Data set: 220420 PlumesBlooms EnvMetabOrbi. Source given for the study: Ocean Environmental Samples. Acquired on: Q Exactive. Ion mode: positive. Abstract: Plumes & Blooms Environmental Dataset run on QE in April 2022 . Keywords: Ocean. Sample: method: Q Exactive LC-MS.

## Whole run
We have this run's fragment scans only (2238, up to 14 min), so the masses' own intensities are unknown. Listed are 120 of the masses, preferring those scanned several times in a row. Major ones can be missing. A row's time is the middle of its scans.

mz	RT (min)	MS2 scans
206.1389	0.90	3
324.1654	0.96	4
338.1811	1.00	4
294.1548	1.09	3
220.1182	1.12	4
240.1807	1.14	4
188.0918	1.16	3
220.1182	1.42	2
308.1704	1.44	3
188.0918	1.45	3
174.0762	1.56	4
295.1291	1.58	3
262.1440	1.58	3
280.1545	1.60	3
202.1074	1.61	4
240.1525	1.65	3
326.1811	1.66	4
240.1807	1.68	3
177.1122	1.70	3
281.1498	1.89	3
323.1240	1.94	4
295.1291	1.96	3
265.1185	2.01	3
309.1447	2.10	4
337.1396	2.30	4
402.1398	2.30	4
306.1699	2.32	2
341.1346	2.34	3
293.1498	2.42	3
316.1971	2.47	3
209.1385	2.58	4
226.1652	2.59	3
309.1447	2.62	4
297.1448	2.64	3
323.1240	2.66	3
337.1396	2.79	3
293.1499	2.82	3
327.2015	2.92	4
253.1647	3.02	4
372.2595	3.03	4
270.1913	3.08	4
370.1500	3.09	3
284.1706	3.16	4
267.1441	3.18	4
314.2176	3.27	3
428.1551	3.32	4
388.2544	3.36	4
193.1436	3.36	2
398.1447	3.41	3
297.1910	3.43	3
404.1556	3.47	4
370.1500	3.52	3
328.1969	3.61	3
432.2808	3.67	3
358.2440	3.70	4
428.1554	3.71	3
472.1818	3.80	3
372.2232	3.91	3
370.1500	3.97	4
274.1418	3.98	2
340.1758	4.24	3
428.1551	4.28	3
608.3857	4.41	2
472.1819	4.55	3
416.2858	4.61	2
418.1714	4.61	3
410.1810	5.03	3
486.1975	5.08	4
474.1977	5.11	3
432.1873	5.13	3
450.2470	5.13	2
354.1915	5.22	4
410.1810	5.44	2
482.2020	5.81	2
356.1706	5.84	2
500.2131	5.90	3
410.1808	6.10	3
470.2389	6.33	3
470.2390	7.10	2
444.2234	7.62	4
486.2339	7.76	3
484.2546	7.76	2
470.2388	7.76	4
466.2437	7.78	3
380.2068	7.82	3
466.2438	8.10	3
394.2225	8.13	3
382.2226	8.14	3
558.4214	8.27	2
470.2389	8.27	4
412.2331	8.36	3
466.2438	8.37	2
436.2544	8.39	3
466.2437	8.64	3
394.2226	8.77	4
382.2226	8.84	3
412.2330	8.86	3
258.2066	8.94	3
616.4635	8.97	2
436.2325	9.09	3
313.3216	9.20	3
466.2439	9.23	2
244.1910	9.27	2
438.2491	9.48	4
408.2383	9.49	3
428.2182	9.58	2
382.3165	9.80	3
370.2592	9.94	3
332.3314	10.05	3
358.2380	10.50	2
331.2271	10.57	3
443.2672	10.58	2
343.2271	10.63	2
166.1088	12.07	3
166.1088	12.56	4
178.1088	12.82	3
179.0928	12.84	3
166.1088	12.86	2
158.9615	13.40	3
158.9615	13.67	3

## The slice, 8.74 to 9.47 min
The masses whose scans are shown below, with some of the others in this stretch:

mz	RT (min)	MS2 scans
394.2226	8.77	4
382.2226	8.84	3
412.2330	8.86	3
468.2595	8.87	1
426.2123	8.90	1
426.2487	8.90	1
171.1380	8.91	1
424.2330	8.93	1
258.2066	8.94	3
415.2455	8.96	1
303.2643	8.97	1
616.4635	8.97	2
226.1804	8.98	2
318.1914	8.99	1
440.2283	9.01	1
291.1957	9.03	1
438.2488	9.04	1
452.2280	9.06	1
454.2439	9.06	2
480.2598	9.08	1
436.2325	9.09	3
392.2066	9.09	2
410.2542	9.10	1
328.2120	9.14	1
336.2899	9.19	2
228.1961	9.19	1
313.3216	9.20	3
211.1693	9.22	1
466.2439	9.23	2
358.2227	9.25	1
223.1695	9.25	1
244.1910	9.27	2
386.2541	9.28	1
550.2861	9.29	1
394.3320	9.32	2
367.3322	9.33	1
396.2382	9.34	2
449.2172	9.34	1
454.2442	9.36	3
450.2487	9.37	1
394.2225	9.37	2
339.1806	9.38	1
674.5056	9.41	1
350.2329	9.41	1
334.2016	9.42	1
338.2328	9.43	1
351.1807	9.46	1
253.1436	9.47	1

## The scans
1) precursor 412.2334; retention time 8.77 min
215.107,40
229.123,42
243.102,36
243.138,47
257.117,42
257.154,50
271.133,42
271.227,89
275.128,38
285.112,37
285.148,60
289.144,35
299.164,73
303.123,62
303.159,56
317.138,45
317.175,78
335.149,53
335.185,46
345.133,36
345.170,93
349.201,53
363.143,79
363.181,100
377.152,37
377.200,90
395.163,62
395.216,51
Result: C21H34NO7+; most likely C21H30O7 as [M+NH4]+. No structure assigned. Estimated probability 0.80.
Assigned peaks: 215.107 = C14H15O2+ | 271.227 = C16H31O3+ | 285.148 = C18H21O3+ | 299.164 = C19H23O3+ | 303.159 = C18H23O4+ | 317.138 = C18H21O5+ | 317.175 = C19H25O4+ | 335.149 = C18H23O6+ | 335.185 = C19H27O5+ loss of C2H7NO2 | 345.170 = C20H25O5+ | 349.201 = C20H29O5+ loss of CH5NO2 | 363.181 = C20H27O6+

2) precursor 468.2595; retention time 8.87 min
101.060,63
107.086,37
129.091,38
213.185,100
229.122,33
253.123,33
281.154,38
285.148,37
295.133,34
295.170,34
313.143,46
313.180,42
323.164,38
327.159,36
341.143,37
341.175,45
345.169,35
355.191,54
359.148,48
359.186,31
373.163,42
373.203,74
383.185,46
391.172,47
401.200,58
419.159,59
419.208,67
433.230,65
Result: The ion is C24H38NO8+. Estimated probability 0.94.
Assigned peaks: 101.060 = C5H9O2+ | 107.086 = C8H11+ | 129.091 = C7H13O2+ | 213.185 = C13H25O2+ | 229.122 = C15H17O2+ | 253.123 = C17H17O2+ | 323.164 = C21H23O3+ | 341.175 = C21H25O4+ | 355.191 = C22H27O4+ | 359.186 = C21H27O5+ | 383.185 = C23H27O5+ | 419.208 = C23H31O7+

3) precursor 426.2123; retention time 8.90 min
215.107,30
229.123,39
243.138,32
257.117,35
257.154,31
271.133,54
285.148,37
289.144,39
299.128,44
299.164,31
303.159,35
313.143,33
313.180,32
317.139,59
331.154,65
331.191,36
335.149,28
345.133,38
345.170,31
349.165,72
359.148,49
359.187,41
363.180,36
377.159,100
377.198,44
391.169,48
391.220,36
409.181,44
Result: C21H32NO8+; most likely C21H28O8 as [M+NH4]+. No structure assigned. Estimated probability 0.97.
Assigned peaks: 215.107 = C14H15O2+ | 229.123 = C15H17O2+ | 243.138 = C16H19O2+ | 257.154 = C17H21O2+ | 285.148 = C18H21O3+ | 289.144 = C17H21O4+ | 299.128 = C18H19O4+ | 299.164 = C19H23O3+ | 303.159 = C18H23O4+ | 313.143 = C19H21O4+ | 313.180 = C20H25O3+ | 317.139 = C18H21O5+ | 331.154 = C19H23O5+ | 331.191 = C20H27O4+ loss of CH5NO4 | 335.149 = C18H23O6+ loss of C3H9NO2 | 345.133 = C19H21O6+ | 345.170 = C20H25O5+ | 349.165 = C19H25O6+ loss of C2H7NO2 | 359.148 = C20H23O6+ | 363.180 = C20H27O6+ loss of CH5NO2 | 377.159 = C20H25O7+

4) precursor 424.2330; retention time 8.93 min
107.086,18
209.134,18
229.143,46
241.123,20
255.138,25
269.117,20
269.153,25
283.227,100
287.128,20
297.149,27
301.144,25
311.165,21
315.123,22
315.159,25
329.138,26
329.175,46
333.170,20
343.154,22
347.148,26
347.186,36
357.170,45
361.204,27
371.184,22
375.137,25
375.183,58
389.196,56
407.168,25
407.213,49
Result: C22H34NO7+; most likely C22H30O7 as [M+NH4]+. No structure assigned. Estimated probability 0.97.
Assigned peaks: 107.086 = C8H11+ | 209.134 = C16H17+ | 229.143 = C12H21O4+ | 283.227 = C17H31O3+ | 297.149 = C19H21O3+ | 311.165 = C20H23O3+ | 315.159 = C19H23O4+ | 329.138 = C19H21O5+ | 329.175 = C20H25O4+ | 333.170 = C19H25O5+ loss of C3H9NO2 | 343.154 = C20H23O5+ | 347.148 = C19H23O6+ | 347.186 = C20H27O5+ loss of C2H7NO2 | 357.170 = C21H25O5+ | 389.196 = C22H29O6+ loss of H2O + NH3

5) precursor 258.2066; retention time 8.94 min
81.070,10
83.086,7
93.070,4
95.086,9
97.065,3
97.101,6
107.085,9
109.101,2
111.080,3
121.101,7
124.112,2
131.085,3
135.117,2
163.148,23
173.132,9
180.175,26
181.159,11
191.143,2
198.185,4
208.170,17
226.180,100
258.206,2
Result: The ion is C14H28NO3+. Estimated probability 1.00. Class: Fatty Acyls.
Assigned peaks: 81.070 = C6H9+ | 83.086 = C6H11+ | 93.070 = C7H9+ | 95.086 = C7H11+ | 97.101 = C7H13+ | 107.085 = C8H11+ | 121.101 = C9H13+ | 163.148 = C12H19+ | 173.132 = C13H17+ | 180.175 = C12H22N+ loss of C2H6O3 | 181.159 = C12H21O+ loss of C2H7NO2 | 198.185 = C12H24NO+ loss of C2H4O2 | 208.170 = C13H22NO+ | 226.180 = C13H24NO2+ loss of CH4O | 258.206 = C14H28NO3+ precursor

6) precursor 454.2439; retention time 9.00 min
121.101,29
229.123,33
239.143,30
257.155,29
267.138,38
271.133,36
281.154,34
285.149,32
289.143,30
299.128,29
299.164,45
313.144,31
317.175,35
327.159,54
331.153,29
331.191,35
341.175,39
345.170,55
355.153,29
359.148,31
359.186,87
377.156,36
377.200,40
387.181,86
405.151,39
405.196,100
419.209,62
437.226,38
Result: C23H36NO8+; most likely C23H32O8 as [M+NH4]+. No structure assigned.

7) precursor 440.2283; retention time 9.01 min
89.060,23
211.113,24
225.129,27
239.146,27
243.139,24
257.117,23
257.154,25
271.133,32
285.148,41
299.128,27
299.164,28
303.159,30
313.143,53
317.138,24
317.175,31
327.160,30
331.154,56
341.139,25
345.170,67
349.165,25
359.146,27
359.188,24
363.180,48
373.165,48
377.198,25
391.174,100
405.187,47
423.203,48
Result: C22H34NO8+; most likely C22H30O8 as [M+NH4]+. No structure assigned. Estimated probability 0.97.
Assigned peaks: 89.060 = C4H9O2+ | 211.113 = C15H15O+ | 225.129 = C16H17O+ | 243.139 = C16H19O2+ | 257.154 = C17H21O2+ | 299.164 = C19H23O3+ | 303.159 = C18H23O4+ | 313.143 = C19H21O4+ | 317.175 = C19H25O4+ | 327.160 = C20H23O4+ | 331.154 = C19H23O5+ | 341.139 = C20H21O5+ | 345.170 = C20H25O5+ | 349.165 = C19H25O6+ loss of C3H9NO2 | 363.180 = C20H27O6+ loss of C2H7NO2 | 373.165 = C21H25O6+ | 423.203 = C22H31O8+ loss of NH3

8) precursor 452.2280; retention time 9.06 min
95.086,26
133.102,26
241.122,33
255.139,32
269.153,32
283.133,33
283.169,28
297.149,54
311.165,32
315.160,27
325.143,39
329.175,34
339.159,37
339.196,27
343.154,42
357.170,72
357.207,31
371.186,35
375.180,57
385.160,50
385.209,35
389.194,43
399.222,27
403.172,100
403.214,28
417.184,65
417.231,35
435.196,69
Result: The ion is C23H34NO8+. Estimated probability 1.00.
Assigned peaks: 95.086 = C7H11+ | 133.102 = C10H13+ | 241.122 = C16H17O2+ | 255.139 = C17H19O2+ | 283.169 = C19H23O2+ | 311.165 = C20H23O3+ | 315.160 = C19H23O4+ | 325.143 = C20H21O4+ | 329.175 = C20H25O4+ | 339.159 = C21H23O4+ | 339.196 = C22H27O3+ | 343.154 = C20H23O5+ | 357.170 = C21H25O5+ | 357.207 = C22H29O4+ loss of CH5NO4 | 371.186 = C22H27O5+ | 375.180 = C21H27O6+ loss of C2H7NO2 | 385.209 = C19H31NO7+•

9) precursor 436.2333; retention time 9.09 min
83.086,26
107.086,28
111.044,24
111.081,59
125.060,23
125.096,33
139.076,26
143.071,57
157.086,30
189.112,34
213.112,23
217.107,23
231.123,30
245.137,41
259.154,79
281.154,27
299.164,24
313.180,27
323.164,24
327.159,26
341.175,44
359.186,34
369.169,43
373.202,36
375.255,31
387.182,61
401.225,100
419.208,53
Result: C23H34NO7+; most likely C23H30O7 as [M+NH4]+. No structure assigned. Estimated probability 0.72.
Assigned peaks: 83.086 = C6H11+ | 107.086 = C8H11+ | 111.044 = C6H7O2+ | 111.081 = C7H11O+ | 125.060 = C7H9O2+ | 125.096 = C8H13O+ | 139.076 = C8H11O2+ | 143.071 = C7H11O3+ | 157.086 = C8H13O3+ | 189.112 = C9H17O4+ | 213.112 = C11H17O4+ | 217.107 = C10H17O5+ | 231.123 = C11H19O5+ | 259.154 = C13H23O5+ | 299.164 = C19H23O3+ | 313.180 = C20H25O3+ | 323.164 = C21H23O3+ | 327.159 = C20H23O4+ | 341.175 = C21H25O4+ | 359.186 = C21H27O5+ loss of C2H7NO2 | 369.169 = C22H25O5+ | 373.202 = C22H29O5+ loss of CH5NO2 | 419.208 = C23H31O7+ loss of NH3

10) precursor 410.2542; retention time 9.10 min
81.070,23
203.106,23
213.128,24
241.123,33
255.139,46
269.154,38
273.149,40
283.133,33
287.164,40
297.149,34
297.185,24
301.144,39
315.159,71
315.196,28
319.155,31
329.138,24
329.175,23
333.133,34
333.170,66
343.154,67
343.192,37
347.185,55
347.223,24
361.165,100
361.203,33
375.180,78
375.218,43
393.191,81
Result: C22H36NO6+; most likely C22H32O6 as [M+NH4]+. No structure assigned.

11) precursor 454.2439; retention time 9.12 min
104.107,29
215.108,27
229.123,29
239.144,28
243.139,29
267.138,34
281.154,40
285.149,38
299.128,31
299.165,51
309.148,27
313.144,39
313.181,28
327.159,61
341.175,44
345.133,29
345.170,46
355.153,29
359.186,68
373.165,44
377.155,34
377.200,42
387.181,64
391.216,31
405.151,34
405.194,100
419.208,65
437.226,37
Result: The ion is C23H36NO8+. Estimated probability 0.99.
Assigned peaks: 229.123 = C15H17O2+ | 239.144 = C17H19O+ | 243.139 = C16H19O2+ | 309.148 = C20H21O3+ | 313.181 = C20H25O3+ | 327.159 = C20H23O4+ | 341.175 = C21H25O4+ | 345.170 = C20H25O5+ | 355.153 = C21H23O5+ | 359.186 = C21H27O5+ | 373.165 = C21H25O6+ | 387.181 = C22H27O6+ | 419.208 = C23H31O7+ loss of H2O + NH3

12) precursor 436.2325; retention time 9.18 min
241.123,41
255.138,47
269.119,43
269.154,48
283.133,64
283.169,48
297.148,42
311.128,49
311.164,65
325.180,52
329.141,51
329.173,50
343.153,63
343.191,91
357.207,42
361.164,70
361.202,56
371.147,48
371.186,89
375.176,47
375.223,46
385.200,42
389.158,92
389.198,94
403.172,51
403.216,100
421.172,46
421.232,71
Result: Best ion formula, uncertain: C23H34NO7+. This ion alone may not settle the call. Estimated probability 0.74.
Assigned peaks: 241.123 = C16H17O2+ | 255.138 = C17H19O2+ | 269.154 = C18H21O2+ | 283.169 = C19H23O2+ | 311.164 = C20H23O3+ | 325.180 = C21H25O3+ | 343.153 = C20H23O5+ | 343.191 = C21H27O4+ loss of C2H7NO3 | 357.207 = C22H29O4+ loss of CH5NO3 | 361.164 = C20H25O6+ loss of C3H9NO | 361.202 = C21H29O5+ loss of C2H5NO2 | 371.186 = C22H27O5+

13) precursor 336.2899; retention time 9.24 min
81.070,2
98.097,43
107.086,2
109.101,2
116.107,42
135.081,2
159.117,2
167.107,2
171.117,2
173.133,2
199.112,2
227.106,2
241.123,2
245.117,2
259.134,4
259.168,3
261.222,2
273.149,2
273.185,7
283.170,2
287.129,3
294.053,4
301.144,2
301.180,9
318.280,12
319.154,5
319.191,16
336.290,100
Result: Neutral losses: H2O to 318.280. By mass alone: 116.107 C6H14NO+, 98.097 C6H12N+.

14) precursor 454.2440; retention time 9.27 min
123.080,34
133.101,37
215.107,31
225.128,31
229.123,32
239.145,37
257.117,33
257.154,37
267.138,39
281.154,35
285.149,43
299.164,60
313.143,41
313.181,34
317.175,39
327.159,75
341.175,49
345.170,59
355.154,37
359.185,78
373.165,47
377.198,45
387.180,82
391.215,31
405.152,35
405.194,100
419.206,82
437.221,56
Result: C23H36NO8+; most likely C23H32O8 as [M+NH4]+. No structure assigned. Estimated probability 0.97.
Assigned peaks: 123.080 = C8H11O+ | 133.101 = C10H13+ | 215.107 = C14H15O2+ | 225.128 = C16H17O+ | 229.123 = C15H17O2+ | 257.154 = C17H21O2+ | 313.181 = C20H25O3+ | 317.175 = C19H25O4+ | 327.159 = C20H23O4+ | 341.175 = C21H25O4+ | 345.170 = C20H25O5+ | 355.154 = C21H23O5+ | 359.185 = C21H27O5+ | 373.165 = C21H25O6+ | 387.180 = C22H27O6+ | 419.206 = C23H31O7+ loss of H2O + NH3

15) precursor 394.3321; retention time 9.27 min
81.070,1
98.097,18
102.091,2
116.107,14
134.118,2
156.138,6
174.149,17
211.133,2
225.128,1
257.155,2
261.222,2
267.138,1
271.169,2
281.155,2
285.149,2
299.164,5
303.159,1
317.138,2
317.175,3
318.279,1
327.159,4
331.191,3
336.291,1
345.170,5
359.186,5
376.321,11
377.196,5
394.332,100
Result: C24H44NO3+; most likely C24H43NO3 as [M+H]+. No structure assigned. Estimated probability 0.82.
Assigned peaks: 81.070 = C6H9+ | 98.097 = C6H12N+ | 102.091 = C5H12NO+ | 116.107 = C6H14NO+ | 134.118 = C6H16NO2+ | 156.138 = C9H18NO+ | 174.149 = C9H20NO2+ | 211.133 = C12H19O3+ | 261.222 = C18H29O+ | 318.279 = C21H36NO+ loss of C3H8O2 | 336.291 = C21H38NO2+ loss of C3H6O | 376.321 = C24H42NO2+ loss of H2O | 394.332 = C24H44NO3+ precursor

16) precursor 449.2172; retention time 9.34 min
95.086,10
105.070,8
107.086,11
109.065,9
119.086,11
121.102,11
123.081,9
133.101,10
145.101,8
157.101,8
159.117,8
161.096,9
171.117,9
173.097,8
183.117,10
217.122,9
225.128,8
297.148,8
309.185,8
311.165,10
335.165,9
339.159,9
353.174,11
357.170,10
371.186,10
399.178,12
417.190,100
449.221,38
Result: C24H33O8+; most likely C24H32O8 as [M+H]+. No structure assigned. Estimated probability 0.94.
Assigned peaks: 95.086 = C7H11+ | 105.070 = C8H9+ | 107.086 = C8H11+ | 109.065 = C7H9O+ | 119.086 = C9H11+ | 121.102 = C9H13+ | 123.081 = C8H11O+ | 133.101 = C10H13+ | 145.101 = C11H13+ | 157.101 = C12H13+ | 159.117 = C12H15+ | 161.096 = C11H13O+ | 171.117 = C13H15+ | 173.097 = C12H13O+ | 183.117 = C14H15+ | 217.122 = C14H17O2+ | 225.128 = C16H17O+ | 309.185 = C21H25O2+ | 311.165 = C20H23O3+ | 335.165 = C22H23O3+ | 339.159 = C21H23O4+ | 353.174 = C22H25O4+ | 357.170 = C21H25O5+ loss of C3H8O3 | 371.186 = C22H27O5+ loss of C2H6O3 | 417.190 = C23H29O7+ loss of CH4O | 449.221 = C24H33O8+ precursor

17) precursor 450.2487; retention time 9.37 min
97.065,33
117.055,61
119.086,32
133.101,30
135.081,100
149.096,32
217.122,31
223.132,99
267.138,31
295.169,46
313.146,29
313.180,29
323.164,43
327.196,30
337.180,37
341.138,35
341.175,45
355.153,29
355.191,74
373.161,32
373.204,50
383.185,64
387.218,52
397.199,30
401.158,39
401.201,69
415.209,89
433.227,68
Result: C24H36NO7+; most likely C24H32O7 as [M+NH4]+. No structure assigned. Estimated probability 0.95.
Assigned peaks: 97.065 = C6H9O+ | 117.055 = C5H9O3+ | 119.086 = C9H11+ | 133.101 = C10H13+ | 135.081 = C9H11O+ | 149.096 = C10H13O+ | 217.122 = C14H17O2+ | 313.180 = C20H25O3+ | 323.164 = C21H23O3+ | 327.196 = C21H27O3+ | 337.180 = C22H25O3+ | 341.175 = C21H25O4+ | 355.153 = C21H23O5+ | 355.191 = C22H27O4+ | 383.185 = C23H27O5+ | 387.218 = C23H31O5+ loss of CH5NO2

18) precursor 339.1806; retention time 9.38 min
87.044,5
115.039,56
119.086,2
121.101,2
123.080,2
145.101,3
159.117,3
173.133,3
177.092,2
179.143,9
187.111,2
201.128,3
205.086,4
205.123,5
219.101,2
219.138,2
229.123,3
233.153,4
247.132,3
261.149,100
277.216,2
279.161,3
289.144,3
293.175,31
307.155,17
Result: The ion is C18H27O6+. Estimated probability 1.00.
Assigned peaks: 87.044 = C4H7O2+ | 115.039 = C5H7O3+ | 179.143 = C12H19O+ | 205.123 = C13H17O2+ | 233.153 = C15H21O2+ | 261.149 = C16H21O3+ loss of C2H6O3 | 293.175 = C17H25O4+ loss of CH2O2 | 307.155 = C17H23O5+ loss of CH4O

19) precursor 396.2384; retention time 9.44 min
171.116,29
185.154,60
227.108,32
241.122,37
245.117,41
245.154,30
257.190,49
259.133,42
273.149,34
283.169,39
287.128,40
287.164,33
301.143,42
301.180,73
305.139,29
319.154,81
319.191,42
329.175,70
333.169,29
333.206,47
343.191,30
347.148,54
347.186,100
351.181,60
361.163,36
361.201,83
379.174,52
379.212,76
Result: Neutral losses: NH3 to 379.212, H2O + NH3 to 361.201, C2H7N to 351.181. Tentative formulas, best first: C21H34NO6+ 0.75. If right, neutral C21H30O6, [M+NH4]+. If C21H34NO6+: fragments: 379.212 C21H31O6+, 361.201 C21H29O5+, 351.181 C19H27O6+, 347.186 C20H27O5+, 343.191 C21H27O4+, 333.206 C20H29O4+, 333.169 C19H25O5+, 329.175 C20H25O4+, 319.191 C19H27O4+, 319.154 C18H23O5+, 301.180 C19H25O3+, 301.143 C18H21O4+, 287.164 C18H23O3+, 283.169 C19H23O2+, 257.190 C18H25O+, 245.154 C16H21O2+, 185.154 C11H21O2+, 171.116 C13H15+.

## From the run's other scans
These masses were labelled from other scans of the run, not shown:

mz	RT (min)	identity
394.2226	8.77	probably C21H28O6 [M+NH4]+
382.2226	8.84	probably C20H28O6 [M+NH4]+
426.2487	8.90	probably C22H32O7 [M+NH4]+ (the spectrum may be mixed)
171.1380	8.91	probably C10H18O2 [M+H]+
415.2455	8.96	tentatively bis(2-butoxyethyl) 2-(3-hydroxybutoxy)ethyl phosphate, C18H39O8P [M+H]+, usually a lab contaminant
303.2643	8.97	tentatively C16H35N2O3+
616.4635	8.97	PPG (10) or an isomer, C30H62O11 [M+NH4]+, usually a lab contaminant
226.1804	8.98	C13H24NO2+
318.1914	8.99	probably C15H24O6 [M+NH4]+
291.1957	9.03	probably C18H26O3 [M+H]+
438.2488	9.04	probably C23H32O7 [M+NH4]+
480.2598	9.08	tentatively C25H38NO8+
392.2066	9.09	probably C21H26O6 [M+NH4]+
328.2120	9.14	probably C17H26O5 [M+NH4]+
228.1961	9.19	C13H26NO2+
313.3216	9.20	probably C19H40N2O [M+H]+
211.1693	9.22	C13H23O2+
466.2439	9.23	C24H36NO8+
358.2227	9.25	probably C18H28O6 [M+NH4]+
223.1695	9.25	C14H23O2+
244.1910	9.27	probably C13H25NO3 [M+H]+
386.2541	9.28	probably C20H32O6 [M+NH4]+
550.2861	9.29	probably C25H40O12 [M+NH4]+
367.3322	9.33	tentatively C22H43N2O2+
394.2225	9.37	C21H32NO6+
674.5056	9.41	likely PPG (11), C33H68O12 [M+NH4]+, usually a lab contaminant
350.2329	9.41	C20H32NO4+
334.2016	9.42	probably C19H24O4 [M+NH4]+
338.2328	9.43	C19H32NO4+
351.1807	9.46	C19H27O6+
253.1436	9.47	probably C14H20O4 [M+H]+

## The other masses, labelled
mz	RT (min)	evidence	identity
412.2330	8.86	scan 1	probably C21H30O7 [M+NH4]+
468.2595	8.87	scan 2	C24H38NO8+
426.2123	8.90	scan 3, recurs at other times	probably C21H28O8 [M+NH4]+ (perhaps background, or a peak's tail)
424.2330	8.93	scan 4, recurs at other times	probably C22H30O7 [M+NH4]+ (perhaps background, or a peak's tail)
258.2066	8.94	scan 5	C14H28NO3+
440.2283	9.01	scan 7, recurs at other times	probably C22H30O8 [M+NH4]+ (perhaps background, or a peak's tail)
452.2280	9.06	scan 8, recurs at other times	C23H34NO8+ (perhaps background, or a peak's tail)
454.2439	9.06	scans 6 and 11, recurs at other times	probably C23H32O8 [M+NH4]+ (perhaps background, or a peak's tail)
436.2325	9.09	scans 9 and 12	probably C23H30O7 [M+NH4]+
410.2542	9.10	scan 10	probably C22H32O6 [M+NH4]+
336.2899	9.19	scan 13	not assigned
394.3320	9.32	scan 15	probably C24H43NO3 [M+H]+
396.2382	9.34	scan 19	not assigned
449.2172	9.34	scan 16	probably C24H32O8 [M+H]+
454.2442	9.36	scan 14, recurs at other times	probably C23H32O8 [M+NH4]+ (perhaps background, or a peak's tail)
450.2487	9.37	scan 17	probably C24H32O7 [M+NH4]+
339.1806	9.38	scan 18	C18H27O6+